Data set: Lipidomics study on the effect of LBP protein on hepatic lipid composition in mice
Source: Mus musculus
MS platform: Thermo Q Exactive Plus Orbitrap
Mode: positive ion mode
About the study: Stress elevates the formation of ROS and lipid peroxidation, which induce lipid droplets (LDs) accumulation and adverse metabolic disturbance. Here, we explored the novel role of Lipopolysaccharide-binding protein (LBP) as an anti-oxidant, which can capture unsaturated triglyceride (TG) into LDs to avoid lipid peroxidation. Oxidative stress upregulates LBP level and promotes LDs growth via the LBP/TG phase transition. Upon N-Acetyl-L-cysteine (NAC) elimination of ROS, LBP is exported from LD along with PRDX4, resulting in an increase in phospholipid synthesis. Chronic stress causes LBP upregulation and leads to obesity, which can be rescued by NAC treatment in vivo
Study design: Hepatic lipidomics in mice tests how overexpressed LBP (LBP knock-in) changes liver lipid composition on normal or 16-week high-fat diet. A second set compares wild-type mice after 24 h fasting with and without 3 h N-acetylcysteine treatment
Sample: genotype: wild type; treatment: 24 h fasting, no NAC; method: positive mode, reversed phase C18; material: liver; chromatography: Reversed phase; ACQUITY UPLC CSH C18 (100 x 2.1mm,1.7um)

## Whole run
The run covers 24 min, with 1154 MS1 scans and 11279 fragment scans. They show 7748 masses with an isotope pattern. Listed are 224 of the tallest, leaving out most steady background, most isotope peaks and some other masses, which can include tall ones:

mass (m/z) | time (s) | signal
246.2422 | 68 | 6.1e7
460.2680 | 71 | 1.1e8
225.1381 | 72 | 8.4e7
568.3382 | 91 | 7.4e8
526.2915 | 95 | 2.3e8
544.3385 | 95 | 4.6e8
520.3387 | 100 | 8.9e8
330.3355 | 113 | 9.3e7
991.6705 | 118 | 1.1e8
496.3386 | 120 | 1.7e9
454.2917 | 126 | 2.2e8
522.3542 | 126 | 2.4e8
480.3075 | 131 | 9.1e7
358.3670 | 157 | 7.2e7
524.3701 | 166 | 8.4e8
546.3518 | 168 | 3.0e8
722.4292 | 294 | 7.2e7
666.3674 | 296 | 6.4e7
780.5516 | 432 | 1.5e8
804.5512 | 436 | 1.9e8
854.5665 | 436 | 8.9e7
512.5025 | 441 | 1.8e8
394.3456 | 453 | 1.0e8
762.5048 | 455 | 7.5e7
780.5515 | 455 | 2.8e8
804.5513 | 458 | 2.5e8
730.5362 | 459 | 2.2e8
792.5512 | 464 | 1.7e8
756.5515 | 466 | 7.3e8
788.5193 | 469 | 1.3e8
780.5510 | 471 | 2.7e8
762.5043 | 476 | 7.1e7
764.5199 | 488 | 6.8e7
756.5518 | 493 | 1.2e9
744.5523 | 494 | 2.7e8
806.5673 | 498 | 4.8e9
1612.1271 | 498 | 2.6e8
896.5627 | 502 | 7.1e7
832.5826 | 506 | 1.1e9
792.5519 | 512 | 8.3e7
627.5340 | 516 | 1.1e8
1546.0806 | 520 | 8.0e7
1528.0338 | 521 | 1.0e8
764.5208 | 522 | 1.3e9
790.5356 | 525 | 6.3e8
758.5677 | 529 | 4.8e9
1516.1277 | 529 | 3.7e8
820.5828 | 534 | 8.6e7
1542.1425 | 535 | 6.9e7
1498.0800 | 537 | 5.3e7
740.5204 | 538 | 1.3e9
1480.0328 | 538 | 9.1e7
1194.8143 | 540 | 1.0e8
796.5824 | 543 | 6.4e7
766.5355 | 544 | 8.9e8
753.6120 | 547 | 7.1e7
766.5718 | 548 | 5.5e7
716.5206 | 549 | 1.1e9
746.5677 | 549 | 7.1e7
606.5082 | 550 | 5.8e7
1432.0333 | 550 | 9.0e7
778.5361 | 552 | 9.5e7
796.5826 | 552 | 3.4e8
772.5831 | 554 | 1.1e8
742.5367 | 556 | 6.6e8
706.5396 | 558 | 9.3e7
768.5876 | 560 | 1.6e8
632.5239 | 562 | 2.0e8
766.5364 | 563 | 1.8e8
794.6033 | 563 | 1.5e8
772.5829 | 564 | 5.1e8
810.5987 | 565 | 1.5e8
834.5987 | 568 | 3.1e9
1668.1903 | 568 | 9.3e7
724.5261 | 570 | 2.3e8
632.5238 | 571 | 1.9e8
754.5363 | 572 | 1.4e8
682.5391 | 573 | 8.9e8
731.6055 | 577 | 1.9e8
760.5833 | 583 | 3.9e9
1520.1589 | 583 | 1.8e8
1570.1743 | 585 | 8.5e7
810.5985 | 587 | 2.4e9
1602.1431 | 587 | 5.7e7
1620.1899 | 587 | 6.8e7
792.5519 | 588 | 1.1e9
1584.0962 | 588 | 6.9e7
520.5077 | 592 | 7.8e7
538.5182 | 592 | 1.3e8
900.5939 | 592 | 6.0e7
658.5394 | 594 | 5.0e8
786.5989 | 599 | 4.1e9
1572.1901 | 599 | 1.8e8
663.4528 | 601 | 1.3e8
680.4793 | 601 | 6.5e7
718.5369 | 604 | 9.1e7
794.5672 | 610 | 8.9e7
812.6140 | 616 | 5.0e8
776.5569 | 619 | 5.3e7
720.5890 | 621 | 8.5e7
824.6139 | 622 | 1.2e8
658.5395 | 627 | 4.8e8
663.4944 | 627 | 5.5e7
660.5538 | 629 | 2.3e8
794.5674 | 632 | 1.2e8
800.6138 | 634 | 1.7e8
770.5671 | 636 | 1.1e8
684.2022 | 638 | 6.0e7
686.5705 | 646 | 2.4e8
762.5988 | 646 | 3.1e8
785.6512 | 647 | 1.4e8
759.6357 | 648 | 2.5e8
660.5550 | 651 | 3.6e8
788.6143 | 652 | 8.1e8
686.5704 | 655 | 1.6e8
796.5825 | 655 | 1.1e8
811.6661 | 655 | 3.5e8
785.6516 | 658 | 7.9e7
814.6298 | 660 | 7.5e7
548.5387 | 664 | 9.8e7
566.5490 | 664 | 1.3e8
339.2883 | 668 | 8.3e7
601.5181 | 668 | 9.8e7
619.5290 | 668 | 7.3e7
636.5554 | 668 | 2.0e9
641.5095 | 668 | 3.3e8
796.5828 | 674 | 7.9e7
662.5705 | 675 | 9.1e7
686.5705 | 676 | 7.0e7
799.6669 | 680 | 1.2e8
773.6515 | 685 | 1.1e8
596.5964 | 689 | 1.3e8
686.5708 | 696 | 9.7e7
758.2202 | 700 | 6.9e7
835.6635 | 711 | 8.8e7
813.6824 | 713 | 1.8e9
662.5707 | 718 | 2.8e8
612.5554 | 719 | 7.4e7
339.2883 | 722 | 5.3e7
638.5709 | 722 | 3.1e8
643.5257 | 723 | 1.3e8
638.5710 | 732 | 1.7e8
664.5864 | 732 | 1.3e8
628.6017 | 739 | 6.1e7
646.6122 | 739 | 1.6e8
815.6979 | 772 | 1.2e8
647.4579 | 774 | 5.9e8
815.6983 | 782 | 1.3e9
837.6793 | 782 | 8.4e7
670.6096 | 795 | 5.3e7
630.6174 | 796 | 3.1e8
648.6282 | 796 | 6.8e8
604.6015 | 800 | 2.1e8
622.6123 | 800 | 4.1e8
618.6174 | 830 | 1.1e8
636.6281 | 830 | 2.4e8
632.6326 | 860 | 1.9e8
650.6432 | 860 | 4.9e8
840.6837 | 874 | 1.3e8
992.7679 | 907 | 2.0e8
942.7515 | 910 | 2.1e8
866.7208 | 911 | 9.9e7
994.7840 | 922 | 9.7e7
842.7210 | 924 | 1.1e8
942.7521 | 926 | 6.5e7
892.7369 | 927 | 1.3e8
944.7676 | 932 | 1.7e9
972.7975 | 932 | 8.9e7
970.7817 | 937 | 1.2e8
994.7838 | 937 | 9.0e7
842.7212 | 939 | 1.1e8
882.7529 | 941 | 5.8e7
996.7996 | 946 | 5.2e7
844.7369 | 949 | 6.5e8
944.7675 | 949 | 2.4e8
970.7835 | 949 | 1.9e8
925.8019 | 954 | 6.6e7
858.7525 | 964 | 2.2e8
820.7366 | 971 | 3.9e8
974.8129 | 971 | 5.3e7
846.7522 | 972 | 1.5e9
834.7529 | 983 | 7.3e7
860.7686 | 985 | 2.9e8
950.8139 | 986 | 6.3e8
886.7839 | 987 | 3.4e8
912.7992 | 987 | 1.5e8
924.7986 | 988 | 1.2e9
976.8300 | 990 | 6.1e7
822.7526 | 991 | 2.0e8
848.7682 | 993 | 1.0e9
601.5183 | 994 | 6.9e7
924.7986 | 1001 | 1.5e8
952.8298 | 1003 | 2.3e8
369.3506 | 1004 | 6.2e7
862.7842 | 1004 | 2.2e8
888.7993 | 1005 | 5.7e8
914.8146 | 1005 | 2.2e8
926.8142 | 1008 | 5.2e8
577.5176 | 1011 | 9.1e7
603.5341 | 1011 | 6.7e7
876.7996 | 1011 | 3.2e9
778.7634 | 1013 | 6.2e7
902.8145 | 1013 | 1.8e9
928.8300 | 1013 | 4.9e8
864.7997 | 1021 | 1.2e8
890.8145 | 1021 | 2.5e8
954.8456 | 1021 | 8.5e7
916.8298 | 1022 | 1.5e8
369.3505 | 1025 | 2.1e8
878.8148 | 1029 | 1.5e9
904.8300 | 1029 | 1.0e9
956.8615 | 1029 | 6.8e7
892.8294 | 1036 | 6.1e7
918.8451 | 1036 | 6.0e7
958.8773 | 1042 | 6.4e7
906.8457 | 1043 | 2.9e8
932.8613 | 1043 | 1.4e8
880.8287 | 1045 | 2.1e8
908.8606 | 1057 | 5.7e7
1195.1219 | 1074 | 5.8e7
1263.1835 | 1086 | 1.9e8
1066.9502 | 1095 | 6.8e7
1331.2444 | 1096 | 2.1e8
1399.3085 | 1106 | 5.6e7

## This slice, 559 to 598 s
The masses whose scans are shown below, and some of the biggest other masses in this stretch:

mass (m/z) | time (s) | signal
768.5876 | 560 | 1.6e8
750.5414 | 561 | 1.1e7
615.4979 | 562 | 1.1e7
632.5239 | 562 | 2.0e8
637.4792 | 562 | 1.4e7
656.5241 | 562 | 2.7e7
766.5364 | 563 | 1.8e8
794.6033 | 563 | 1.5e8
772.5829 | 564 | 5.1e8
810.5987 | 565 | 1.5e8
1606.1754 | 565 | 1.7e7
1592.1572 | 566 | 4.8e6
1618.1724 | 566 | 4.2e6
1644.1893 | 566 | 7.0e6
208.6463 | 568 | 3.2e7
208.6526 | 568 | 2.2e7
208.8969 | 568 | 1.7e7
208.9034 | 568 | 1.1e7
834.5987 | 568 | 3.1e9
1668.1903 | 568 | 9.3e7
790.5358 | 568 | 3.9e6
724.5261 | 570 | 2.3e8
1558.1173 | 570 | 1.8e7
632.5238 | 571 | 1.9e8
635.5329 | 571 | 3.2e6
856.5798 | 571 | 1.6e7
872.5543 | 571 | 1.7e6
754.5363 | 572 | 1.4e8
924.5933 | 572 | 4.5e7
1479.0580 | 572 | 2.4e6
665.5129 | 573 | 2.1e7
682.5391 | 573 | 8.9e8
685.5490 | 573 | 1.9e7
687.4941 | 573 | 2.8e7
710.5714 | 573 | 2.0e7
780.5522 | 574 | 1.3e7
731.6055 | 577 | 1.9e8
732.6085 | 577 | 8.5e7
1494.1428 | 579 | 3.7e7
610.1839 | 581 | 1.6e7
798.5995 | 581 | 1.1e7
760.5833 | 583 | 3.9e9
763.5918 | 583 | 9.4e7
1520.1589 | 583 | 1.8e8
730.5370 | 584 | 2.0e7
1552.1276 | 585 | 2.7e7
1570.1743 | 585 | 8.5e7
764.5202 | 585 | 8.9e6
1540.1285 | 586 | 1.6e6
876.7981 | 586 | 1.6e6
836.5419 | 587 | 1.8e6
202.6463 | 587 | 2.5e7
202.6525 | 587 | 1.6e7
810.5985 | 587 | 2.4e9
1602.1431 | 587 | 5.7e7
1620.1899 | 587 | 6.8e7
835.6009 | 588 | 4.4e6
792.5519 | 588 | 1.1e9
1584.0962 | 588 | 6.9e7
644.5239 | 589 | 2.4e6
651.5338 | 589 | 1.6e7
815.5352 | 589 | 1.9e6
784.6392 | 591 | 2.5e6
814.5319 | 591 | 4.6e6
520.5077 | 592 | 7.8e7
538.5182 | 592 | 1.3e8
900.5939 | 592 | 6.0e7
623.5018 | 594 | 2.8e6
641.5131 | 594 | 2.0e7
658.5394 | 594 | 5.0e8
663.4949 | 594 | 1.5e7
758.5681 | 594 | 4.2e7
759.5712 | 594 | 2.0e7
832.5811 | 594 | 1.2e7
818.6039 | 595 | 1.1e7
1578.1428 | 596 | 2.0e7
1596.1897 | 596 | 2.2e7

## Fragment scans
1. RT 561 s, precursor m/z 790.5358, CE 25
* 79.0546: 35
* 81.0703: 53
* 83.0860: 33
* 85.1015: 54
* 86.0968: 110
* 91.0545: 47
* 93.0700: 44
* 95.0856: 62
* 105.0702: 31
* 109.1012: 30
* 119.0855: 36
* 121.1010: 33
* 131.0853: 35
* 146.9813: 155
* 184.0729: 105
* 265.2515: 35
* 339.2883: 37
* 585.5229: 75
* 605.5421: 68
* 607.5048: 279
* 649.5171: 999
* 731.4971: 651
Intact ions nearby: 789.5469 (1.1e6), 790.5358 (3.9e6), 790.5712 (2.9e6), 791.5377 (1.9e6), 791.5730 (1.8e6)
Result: The ion is C45H77NO8P+.

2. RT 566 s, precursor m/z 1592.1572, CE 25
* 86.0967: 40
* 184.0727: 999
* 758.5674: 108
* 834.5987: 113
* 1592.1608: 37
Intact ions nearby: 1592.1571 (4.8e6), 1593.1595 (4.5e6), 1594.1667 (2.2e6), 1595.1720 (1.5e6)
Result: Tentative composition C90H165N2O16P2+.
Assigned peaks:
- 184.0727 C5H15NO4P+
- 1592.1608 C90H165N2O16P2+ (precursor)

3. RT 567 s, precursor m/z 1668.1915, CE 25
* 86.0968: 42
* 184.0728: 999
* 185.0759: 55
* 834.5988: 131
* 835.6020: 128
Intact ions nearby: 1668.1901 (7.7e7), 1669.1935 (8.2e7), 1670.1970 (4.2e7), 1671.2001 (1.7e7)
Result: [2M+H]+ of PC 40:6, C48H84NO8P. Another ion of the same compound would help confirm this.
Assigned peaks:
- 86.0968 C5H12N+
- 184.0728 C5H15NO4P+

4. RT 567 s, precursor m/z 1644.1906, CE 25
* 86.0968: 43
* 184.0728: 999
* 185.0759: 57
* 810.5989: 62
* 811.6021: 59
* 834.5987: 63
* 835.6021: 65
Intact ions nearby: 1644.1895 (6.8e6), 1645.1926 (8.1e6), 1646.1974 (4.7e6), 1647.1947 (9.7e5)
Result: Tentative composition C94H169N2O16P2+.
Assigned peaks:
- 86.0968 C5H12N+
- 184.0728 C5H15NO4P+

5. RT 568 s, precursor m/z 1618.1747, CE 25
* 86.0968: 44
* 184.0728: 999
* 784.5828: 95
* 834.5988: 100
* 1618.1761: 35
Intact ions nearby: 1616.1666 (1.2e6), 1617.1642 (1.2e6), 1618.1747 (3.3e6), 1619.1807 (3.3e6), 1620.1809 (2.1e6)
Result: Tentative composition C90H168N2NaO16P2+.
Assigned peaks:
- 86.0968 C5H12N+
- 1618.1761 C90H168N2NaO16P2+ (precursor)

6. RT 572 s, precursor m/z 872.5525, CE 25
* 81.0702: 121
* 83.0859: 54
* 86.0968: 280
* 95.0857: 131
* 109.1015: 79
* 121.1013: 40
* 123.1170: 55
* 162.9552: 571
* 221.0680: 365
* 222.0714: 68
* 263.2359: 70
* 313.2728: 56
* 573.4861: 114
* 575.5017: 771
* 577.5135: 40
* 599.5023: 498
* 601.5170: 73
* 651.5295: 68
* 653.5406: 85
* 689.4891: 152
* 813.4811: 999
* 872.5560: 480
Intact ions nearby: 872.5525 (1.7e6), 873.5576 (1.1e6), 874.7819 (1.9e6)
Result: Likely the lipid PC 40:6 (C48H84NO8P, [M+K]+). Another ion of the same compound would help confirm this.
Assigned peaks:
- 81.0702 C6H9+
- 83.0859 C6H11+
- 86.0968 C5H12N+
- 95.0857 C7H11+
- 109.1015 C8H13+
- 123.1170 C9H15+
- 162.9552 C2H5KO4P+
- 221.0680 C11H11NO4+•
- 313.2728 C19H37O3+
- 573.4861 C37H65O4+
- 575.5017 C37H67O4+
- 599.5023 C39H67O4+
- 813.4811 C45H75KO8P+ loss of C3H9N
- 872.5560 C48H84KNO8P+ (precursor)

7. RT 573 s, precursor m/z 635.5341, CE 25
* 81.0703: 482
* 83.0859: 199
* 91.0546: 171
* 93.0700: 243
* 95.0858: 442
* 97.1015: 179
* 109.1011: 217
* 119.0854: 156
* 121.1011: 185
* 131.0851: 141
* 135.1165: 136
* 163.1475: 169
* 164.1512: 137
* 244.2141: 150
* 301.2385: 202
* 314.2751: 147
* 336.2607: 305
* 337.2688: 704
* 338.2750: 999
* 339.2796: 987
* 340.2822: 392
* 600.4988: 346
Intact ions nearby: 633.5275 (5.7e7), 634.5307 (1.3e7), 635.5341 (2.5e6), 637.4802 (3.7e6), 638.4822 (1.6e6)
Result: Tentative composition C38H71N2O5+.
Assigned peaks:
- 81.0703 C6H9+
- 83.0859 C6H11+
- 91.0546 C7H7+
- 93.0700 C7H9+
- 95.0858 C7H11+
- 97.1015 C7H13+
- 109.1011 C8H13+
- 119.0854 C9H11+
- 121.1011 C9H13+
- 131.0851 C10H11+
- 135.1165 C10H15+
- 163.1475 C12H19+
- 301.2385 C17H33O4+
- 337.2688 C16H37N2O5+
- 339.2796 C23H35N2+
- 600.4988 C38H66NO4+ loss of H2O + NH3

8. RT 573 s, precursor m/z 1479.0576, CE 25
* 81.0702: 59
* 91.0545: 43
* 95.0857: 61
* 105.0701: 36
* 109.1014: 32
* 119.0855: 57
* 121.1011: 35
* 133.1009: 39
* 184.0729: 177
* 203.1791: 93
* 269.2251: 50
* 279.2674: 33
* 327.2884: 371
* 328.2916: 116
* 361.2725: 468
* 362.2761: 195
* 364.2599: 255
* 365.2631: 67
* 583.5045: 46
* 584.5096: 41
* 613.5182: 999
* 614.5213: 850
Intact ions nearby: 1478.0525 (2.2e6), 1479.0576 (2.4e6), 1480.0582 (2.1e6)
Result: By mass alone: 119.0855 C9H11+, 95.0857 C7H11+, 81.0702 C6H9+.

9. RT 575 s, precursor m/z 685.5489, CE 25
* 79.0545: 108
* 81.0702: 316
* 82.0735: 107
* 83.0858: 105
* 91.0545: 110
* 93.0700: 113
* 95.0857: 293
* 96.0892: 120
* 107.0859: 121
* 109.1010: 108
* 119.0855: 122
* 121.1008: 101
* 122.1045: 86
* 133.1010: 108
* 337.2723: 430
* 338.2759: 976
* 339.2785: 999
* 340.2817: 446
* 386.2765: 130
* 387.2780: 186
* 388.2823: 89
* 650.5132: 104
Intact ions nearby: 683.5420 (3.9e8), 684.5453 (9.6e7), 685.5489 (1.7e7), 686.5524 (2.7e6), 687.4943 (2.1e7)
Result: Precursor loses H2O + NH3 to 650.5132. By mass alone: 133.1010 C10H13+, 121.1008 C9H13+, 119.0855 C9H11+, 109.1010 C8H13+, 107.0859 C8H11+, 95.0857 C7H11+, 93.0700 C7H9+, 91.0545 C7H7+, 83.0858 C6H11+, 81.0702 C6H9+, 79.0545 C6H7+.

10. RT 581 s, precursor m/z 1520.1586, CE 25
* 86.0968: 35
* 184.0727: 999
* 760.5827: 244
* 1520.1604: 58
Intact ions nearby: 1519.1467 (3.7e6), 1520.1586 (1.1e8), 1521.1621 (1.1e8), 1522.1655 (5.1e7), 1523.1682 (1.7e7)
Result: Likely the lipid PC 34:1 (C42H82NO8P, [2M+H]+). Another ion of the same compound would help confirm this.
Assigned peaks:
- 184.0727 C5H15NO4P+
- 1520.1604 C84H165N2O16P2+ (precursor)

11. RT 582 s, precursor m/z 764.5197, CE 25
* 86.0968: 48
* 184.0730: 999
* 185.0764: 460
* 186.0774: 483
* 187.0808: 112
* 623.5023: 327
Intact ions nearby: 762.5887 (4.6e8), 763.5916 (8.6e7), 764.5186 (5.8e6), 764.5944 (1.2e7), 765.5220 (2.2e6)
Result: The ion is C43H75NO8P+. The spectrum may be mixed.

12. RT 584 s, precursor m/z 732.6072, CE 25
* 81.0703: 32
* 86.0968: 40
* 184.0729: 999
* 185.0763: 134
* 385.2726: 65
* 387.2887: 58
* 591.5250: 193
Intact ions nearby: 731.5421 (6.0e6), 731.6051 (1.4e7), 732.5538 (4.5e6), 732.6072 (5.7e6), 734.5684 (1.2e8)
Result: The ion is C41H84N2O6P+. Class: Sphingolipids. What was isolated is the M+1 isotope of that ion.

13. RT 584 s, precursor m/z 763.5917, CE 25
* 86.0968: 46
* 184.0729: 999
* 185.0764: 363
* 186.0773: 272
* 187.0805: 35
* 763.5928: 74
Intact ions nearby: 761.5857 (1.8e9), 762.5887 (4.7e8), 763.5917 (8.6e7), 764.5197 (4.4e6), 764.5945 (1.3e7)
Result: Tentative composition C41H84N2O8P+.
Assigned peaks:
- 86.0968 C5H12N+
- 184.0729 C5H15NO4P+
- 763.5928 C41H84N2O8P+ (precursor)

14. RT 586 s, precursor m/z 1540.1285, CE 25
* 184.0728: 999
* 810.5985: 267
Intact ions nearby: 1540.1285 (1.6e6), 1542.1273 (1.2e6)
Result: [2M+H]+ of PE 38:3, C43H80NO8P. Another ion of the same compound would help confirm this.
Assigned peaks:
- 184.0728 C5H15NO4P+

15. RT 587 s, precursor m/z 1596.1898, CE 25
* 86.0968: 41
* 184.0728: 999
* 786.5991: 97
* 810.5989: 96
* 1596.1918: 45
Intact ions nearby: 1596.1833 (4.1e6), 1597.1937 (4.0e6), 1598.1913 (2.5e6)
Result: Tentative composition C90H169N2O16P2+.
Assigned peaks:
- 86.0968 C5H12N+
- 184.0728 C5H15NO4P+
- 1596.1918 C90H169N2O16P2+ (precursor)

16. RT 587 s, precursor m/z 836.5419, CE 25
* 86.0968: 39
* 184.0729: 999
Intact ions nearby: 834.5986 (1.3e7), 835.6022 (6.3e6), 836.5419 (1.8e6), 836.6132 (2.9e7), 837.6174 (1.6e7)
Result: Likely formula C46H78NO10P ([M+H]+, ion C46H79NO10P+). Class: Glycerophospholipids. The spectrum may be mixed.
Chance of each structure:
- 19% CCCCCC=CCC=CCC=CCC1OC1CCCC(=O)OCC(COP(=O)([O-])OCC[N+](C)(C)C)OC(=O)CCCCCCCCc1oc(CCC)c(C)c1C as [M+H]+
- 8% CCCCCC=CCC1OC1CC=CCC=CCCCC(=O)OCC(COP(=O)([O-])OCC[N+](C)(C)C)OC(=O)CCCCCCCCc1oc(CCC)c(C)c1C as [M+H]+
- 7% PC(18:4(6Z,9Z,12Z,15Z)/PGF1alpha), CCC=CCC=CCC=CCC=CCCCCC(=O)OCC(COP(=O)([O-])OCC[N+](C)(C)C)OC(=O)CCCCCCC1C(O)CC(O)C1C=CC(O)CCCCC as [M+H-H2O]+
- 4% CCCCCC1OC1CC=CCC=CCC=CCCCC(=O)OCC(COP(=O)([O-])OCC[N+](C)(C)C)OC(=O)CCCCCCCCc1oc(CCC)c(C)c1C as [M+H]+
- 62% not listed
Assigned peaks:
- 184.0729 C5H15NO4P+

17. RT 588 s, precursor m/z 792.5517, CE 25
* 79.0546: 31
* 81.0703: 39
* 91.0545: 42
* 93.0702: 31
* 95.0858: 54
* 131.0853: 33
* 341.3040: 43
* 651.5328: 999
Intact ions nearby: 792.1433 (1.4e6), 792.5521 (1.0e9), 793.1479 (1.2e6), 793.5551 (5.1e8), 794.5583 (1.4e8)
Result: phosphatidylethanolamine; PE 40:6; C45H78NO8P; [M+H]+.
Assigned peaks:
- 91.0545 C7H7+
- 95.0858 C7H11+
- 341.3040 C21H41O3+

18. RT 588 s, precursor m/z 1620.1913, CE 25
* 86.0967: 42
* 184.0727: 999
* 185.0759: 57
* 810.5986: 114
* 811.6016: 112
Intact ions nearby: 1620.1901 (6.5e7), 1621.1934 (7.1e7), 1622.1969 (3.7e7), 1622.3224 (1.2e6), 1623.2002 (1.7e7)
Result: [2M+H]+ of PC 38:4, C46H84NO8P. Another ion of the same compound would help confirm this.
Assigned peaks:
- 86.0967 C5H12N+
- 184.0727 C5H15NO4P+

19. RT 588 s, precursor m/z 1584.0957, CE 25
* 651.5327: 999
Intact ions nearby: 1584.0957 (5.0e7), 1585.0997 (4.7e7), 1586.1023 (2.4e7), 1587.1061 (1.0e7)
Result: Comes out with scan 17, and together they fit one molecule, C45H78NO8P, as [M+H]+ there and [2M+H]+ here. So this ion is probably C90H157N2O16P2+.

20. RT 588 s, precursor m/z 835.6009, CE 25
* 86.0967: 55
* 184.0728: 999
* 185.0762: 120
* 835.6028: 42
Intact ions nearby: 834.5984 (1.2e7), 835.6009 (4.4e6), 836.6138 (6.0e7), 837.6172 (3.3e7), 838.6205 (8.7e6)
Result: Likely the lipid PC 40:6 (C48H84NO8P, [M+H]+). What was isolated is the M+1 isotope of that ion.

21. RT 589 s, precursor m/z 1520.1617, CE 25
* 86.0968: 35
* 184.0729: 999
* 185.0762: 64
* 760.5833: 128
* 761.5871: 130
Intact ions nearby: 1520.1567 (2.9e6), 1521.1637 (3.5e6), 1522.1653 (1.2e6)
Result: Likely the lipid PC 34:1 (C42H82NO8P, [2M+H]+). Another ion of the same compound would help confirm this.
Assigned peaks:
- 184.0729 C5H15NO4P+

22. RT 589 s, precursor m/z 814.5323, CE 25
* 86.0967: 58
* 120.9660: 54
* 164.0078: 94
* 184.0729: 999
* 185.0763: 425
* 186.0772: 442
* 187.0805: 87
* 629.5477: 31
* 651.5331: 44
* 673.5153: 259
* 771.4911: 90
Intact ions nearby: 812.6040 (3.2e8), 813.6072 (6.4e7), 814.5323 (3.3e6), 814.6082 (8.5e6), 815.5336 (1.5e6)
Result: Elutes with scan 17, and the two masses fit one molecule, C45H78NO8P, as [M+H]+ there and [M+Na]+ here. That would make the ion C45H78NNaO8P+.
Assigned peaks:
- 86.0967 C5H12N+
- 164.0078 C2H8NNaO4P+
- 186.0772 C8H12NO4+
- 771.4911 C43H73NaO8P+ loss of C2H5N

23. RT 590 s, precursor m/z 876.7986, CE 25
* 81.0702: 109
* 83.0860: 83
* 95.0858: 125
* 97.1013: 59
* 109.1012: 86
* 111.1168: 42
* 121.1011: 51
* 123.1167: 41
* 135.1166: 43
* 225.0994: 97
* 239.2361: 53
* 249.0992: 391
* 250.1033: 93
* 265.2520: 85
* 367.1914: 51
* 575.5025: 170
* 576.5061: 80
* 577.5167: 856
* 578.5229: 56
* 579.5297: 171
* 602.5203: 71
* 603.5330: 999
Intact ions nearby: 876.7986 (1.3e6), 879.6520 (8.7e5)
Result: The ion is C55H106NO6+.

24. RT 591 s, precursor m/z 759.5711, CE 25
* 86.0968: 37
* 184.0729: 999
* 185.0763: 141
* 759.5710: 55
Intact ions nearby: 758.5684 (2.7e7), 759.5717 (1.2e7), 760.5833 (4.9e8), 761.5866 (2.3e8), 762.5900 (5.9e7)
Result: [M+H]+ of PC 34:2, C42H80NO8P. What was isolated is the M+1 isotope of that ion.

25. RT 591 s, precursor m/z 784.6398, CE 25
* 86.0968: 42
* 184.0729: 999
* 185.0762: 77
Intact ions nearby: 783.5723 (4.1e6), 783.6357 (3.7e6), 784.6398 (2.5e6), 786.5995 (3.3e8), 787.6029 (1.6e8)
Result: Likely the lipid SM 40:3;O2 (C45H87N2O6P, [M+H]+). What was isolated is the M+1 isotope of that ion. The spectrum may be mixed.

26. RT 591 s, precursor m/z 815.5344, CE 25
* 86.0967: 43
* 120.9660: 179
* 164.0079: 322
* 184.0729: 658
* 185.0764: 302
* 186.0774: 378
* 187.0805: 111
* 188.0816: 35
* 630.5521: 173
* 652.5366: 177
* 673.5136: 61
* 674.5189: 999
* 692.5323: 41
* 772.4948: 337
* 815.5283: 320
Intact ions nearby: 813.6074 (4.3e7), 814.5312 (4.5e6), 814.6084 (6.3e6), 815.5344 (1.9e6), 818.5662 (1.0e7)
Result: Tentative composition C45H78NNaO8P+. What was isolated is the M+1 isotope of that ion.

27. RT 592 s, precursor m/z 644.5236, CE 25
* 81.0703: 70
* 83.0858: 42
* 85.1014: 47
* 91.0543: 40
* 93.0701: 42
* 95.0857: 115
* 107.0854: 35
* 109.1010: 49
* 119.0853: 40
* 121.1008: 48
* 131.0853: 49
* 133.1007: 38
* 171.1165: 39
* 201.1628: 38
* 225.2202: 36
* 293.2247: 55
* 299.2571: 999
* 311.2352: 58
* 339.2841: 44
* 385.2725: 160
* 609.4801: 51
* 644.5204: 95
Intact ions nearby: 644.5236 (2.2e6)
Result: The ion is C40H70NO5+.

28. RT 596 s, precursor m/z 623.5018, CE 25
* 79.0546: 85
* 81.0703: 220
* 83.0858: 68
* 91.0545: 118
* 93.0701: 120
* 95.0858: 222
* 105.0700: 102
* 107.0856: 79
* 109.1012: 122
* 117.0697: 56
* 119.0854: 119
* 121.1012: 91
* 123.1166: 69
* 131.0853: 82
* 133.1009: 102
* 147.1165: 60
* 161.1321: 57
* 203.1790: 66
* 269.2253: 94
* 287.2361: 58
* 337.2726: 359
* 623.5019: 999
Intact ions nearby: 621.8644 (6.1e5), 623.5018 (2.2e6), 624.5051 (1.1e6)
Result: The ion is C41H67O4+. Class: Glycerolipids.
Assigned peaks:
- 79.0546 C6H7+
- 81.0703 C6H9+
- 83.0858 C6H11+
- 91.0545 C7H7+
- 93.0701 C7H9+
- 95.0858 C7H11+
- 105.0700 C8H9+
- 107.0856 C8H11+
- 109.1012 C8H13+
- 117.0697 C9H9+
- 119.0854 C9H11+
- 121.1012 C9H13+
- 123.1166 C9H15+
- 131.0853 C10H11+
- 133.1009 C10H13+
- 147.1165 C11H15+
- 161.1321 C12H17+
- 203.1790 C15H23+
- 287.2361 C20H31O+
- 623.5019 C41H67O4+ (precursor)

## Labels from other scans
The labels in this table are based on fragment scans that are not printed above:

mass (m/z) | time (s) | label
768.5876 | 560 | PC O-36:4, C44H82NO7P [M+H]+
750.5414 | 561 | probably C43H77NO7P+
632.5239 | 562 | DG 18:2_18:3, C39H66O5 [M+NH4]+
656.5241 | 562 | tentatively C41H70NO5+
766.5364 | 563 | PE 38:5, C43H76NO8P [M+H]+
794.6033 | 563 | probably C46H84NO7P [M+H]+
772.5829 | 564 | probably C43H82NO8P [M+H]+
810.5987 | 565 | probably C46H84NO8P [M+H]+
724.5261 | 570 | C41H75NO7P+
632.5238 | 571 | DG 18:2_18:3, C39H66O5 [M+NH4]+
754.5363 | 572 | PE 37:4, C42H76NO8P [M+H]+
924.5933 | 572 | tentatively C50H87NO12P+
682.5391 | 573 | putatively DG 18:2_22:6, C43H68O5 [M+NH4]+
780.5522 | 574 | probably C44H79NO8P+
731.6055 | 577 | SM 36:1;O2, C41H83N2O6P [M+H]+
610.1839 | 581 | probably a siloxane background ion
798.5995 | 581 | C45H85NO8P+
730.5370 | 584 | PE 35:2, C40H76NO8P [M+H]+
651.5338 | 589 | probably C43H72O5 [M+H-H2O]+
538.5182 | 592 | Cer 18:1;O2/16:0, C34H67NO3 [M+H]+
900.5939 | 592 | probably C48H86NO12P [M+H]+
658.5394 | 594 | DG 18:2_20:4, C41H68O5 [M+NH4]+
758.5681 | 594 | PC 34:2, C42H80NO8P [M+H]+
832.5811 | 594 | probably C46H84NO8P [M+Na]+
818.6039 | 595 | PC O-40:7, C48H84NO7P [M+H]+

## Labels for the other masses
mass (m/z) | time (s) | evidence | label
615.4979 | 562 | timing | probably [M+H]+ of the molecule that gives 632.5239 (DG 18:2_18:3)
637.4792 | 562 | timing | probably [M+Na]+ of the molecule that gives 632.5239 (DG 18:2_18:3)
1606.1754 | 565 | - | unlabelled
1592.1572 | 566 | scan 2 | tentatively C90H165N2O16P2+
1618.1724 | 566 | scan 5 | tentatively C90H168N2NaO16P2+
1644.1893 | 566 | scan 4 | tentatively C94H169N2O16P2+
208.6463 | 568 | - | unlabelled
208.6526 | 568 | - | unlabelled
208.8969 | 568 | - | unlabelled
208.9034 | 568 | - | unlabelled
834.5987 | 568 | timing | probably [M+H]+ of the molecule that gives 872.5543 (likely PC 40:6)
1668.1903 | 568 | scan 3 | likely PC 40:6, C48H84NO8P [2M+H]+
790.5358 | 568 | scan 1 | probably C45H77NO8P+
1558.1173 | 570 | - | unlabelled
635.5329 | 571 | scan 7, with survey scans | probably an isotope peak of 632.5238, and not the ion that its scan alone suggests
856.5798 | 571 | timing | probably [M+Na]+ of the molecule that gives 872.5543 (likely PC 40:6)
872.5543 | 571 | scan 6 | likely PC 40:6, C48H84NO8P [M+K]+
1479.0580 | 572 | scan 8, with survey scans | probably an isotope peak of 1478.0526
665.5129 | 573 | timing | probably [M+H]+ of the molecule that gives 682.5391 (putatively DG 18:2_22:6)
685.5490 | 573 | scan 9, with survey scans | probably an isotope peak of 682.5391
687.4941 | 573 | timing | probably [M+Na]+ of the molecule that gives 682.5391 (putatively DG 18:2_22:6)
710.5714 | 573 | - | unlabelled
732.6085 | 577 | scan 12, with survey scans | probably an isotope peak of 731.6055
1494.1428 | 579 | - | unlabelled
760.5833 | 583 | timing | probably [M+H]+ of the molecule that gives 1520.1589 (likely PC 34:1)
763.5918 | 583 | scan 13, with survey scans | probably an isotope peak of 760.5833, and not the ion that its scan alone suggests
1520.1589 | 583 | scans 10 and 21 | likely PC 34:1, C42H82NO8P [2M+H]+
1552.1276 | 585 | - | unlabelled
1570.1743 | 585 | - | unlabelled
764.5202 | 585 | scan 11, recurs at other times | probably C43H75NO8P+ (the spectrum may be mixed) (perhaps background, or a peak's tail)
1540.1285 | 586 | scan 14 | likely PE 38:3, C43H80NO8P [2M+H]+
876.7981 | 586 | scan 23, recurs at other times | probably C55H106NO6+ (perhaps background, or a peak's tail)
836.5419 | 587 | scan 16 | probably C46H78NO10P [M+H]+ (the spectrum may be mixed)
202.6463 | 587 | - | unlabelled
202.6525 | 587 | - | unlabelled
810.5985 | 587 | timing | probably [M+H]+ of the molecule that gives 1620.1899 (likely PC 38:4)
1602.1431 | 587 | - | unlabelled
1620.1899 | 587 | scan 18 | likely PC 38:4, C46H84NO8P [2M+H]+
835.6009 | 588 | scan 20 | perhaps an isotope peak of C48H85NO8P+
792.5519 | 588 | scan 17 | PE 40:6, C45H78NO8P [M+H]+
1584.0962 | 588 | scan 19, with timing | probably [2M+H]+ of the molecule that gives 792.5519 (PE 40:6)
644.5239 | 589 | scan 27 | probably C40H70NO5+
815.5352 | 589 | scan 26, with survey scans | probably an isotope peak of 813.5433
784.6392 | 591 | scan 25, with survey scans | probably an isotope peak of 783.6362
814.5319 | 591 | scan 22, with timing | probably [M+Na]+ of the molecule that gives 792.5519 (PE 40:6)
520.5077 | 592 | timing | probably [M+H-H2O]+ of the molecule that gives 538.5182 (Cer 18:1;O2/16:0)
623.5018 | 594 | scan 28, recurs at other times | C41H67O4+ (perhaps background, or a peak's tail)
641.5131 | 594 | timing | probably [M+H]+ of the molecule that gives 658.5394 (DG 18:2_20:4)
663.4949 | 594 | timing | probably [M+Na]+ of the molecule that gives 658.5394 (DG 18:2_20:4)
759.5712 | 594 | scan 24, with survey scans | probably an isotope peak of 758.5681
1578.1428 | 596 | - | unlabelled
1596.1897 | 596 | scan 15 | tentatively C90H169N2O16P2+

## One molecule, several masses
- At 562 s, 3 masses probably come from one molecule, DG 18:2_18:3 (C39H66O5): 632.5239 [M+NH4]+, 615.4979 [M+H]+ and 637.4792 [M+Na]+.
- At 571 s, 3 masses probably come from one molecule, likely PC 40:6 (C48H84NO8P): 872.5543 [M+K]+, 834.5987 [M+H]+ and 856.5798 [M+Na]+.
- At 573 s, 3 masses probably come from one molecule, putatively DG 18:2_22:6 (C43H68O5): 682.5391 [M+NH4]+, 665.5129 [M+H]+ and 687.4941 [M+Na]+.
- At 583 s, 2 masses probably come from one molecule, likely PC 34:1 (C42H82NO8P): 1520.1589 [2M+H]+ and 760.5833 [M+H]+.
- At 587 s, 2 masses probably come from one molecule, likely PC 38:4 (C46H84NO8P): 1620.1899 [2M+H]+ and 810.5985 [M+H]+.
- At 588 s, 3 masses probably come from one molecule, PE 40:6 (C45H78NO8P): 792.5519 [M+H]+, 814.5319 [M+Na]+ and 1584.0962 [2M+H]+.
- At 592 s, 2 masses probably come from one molecule, Cer 18:1;O2/16:0 (C34H67NO3): 538.5182 [M+H]+ and 520.5077 [M+H-H2O]+.
- At 594 s, 3 masses probably come from one molecule, DG 18:2_20:4 (C41H68O5): 658.5394 [M+NH4]+, 641.5131 [M+H]+ and 663.4949 [M+Na]+.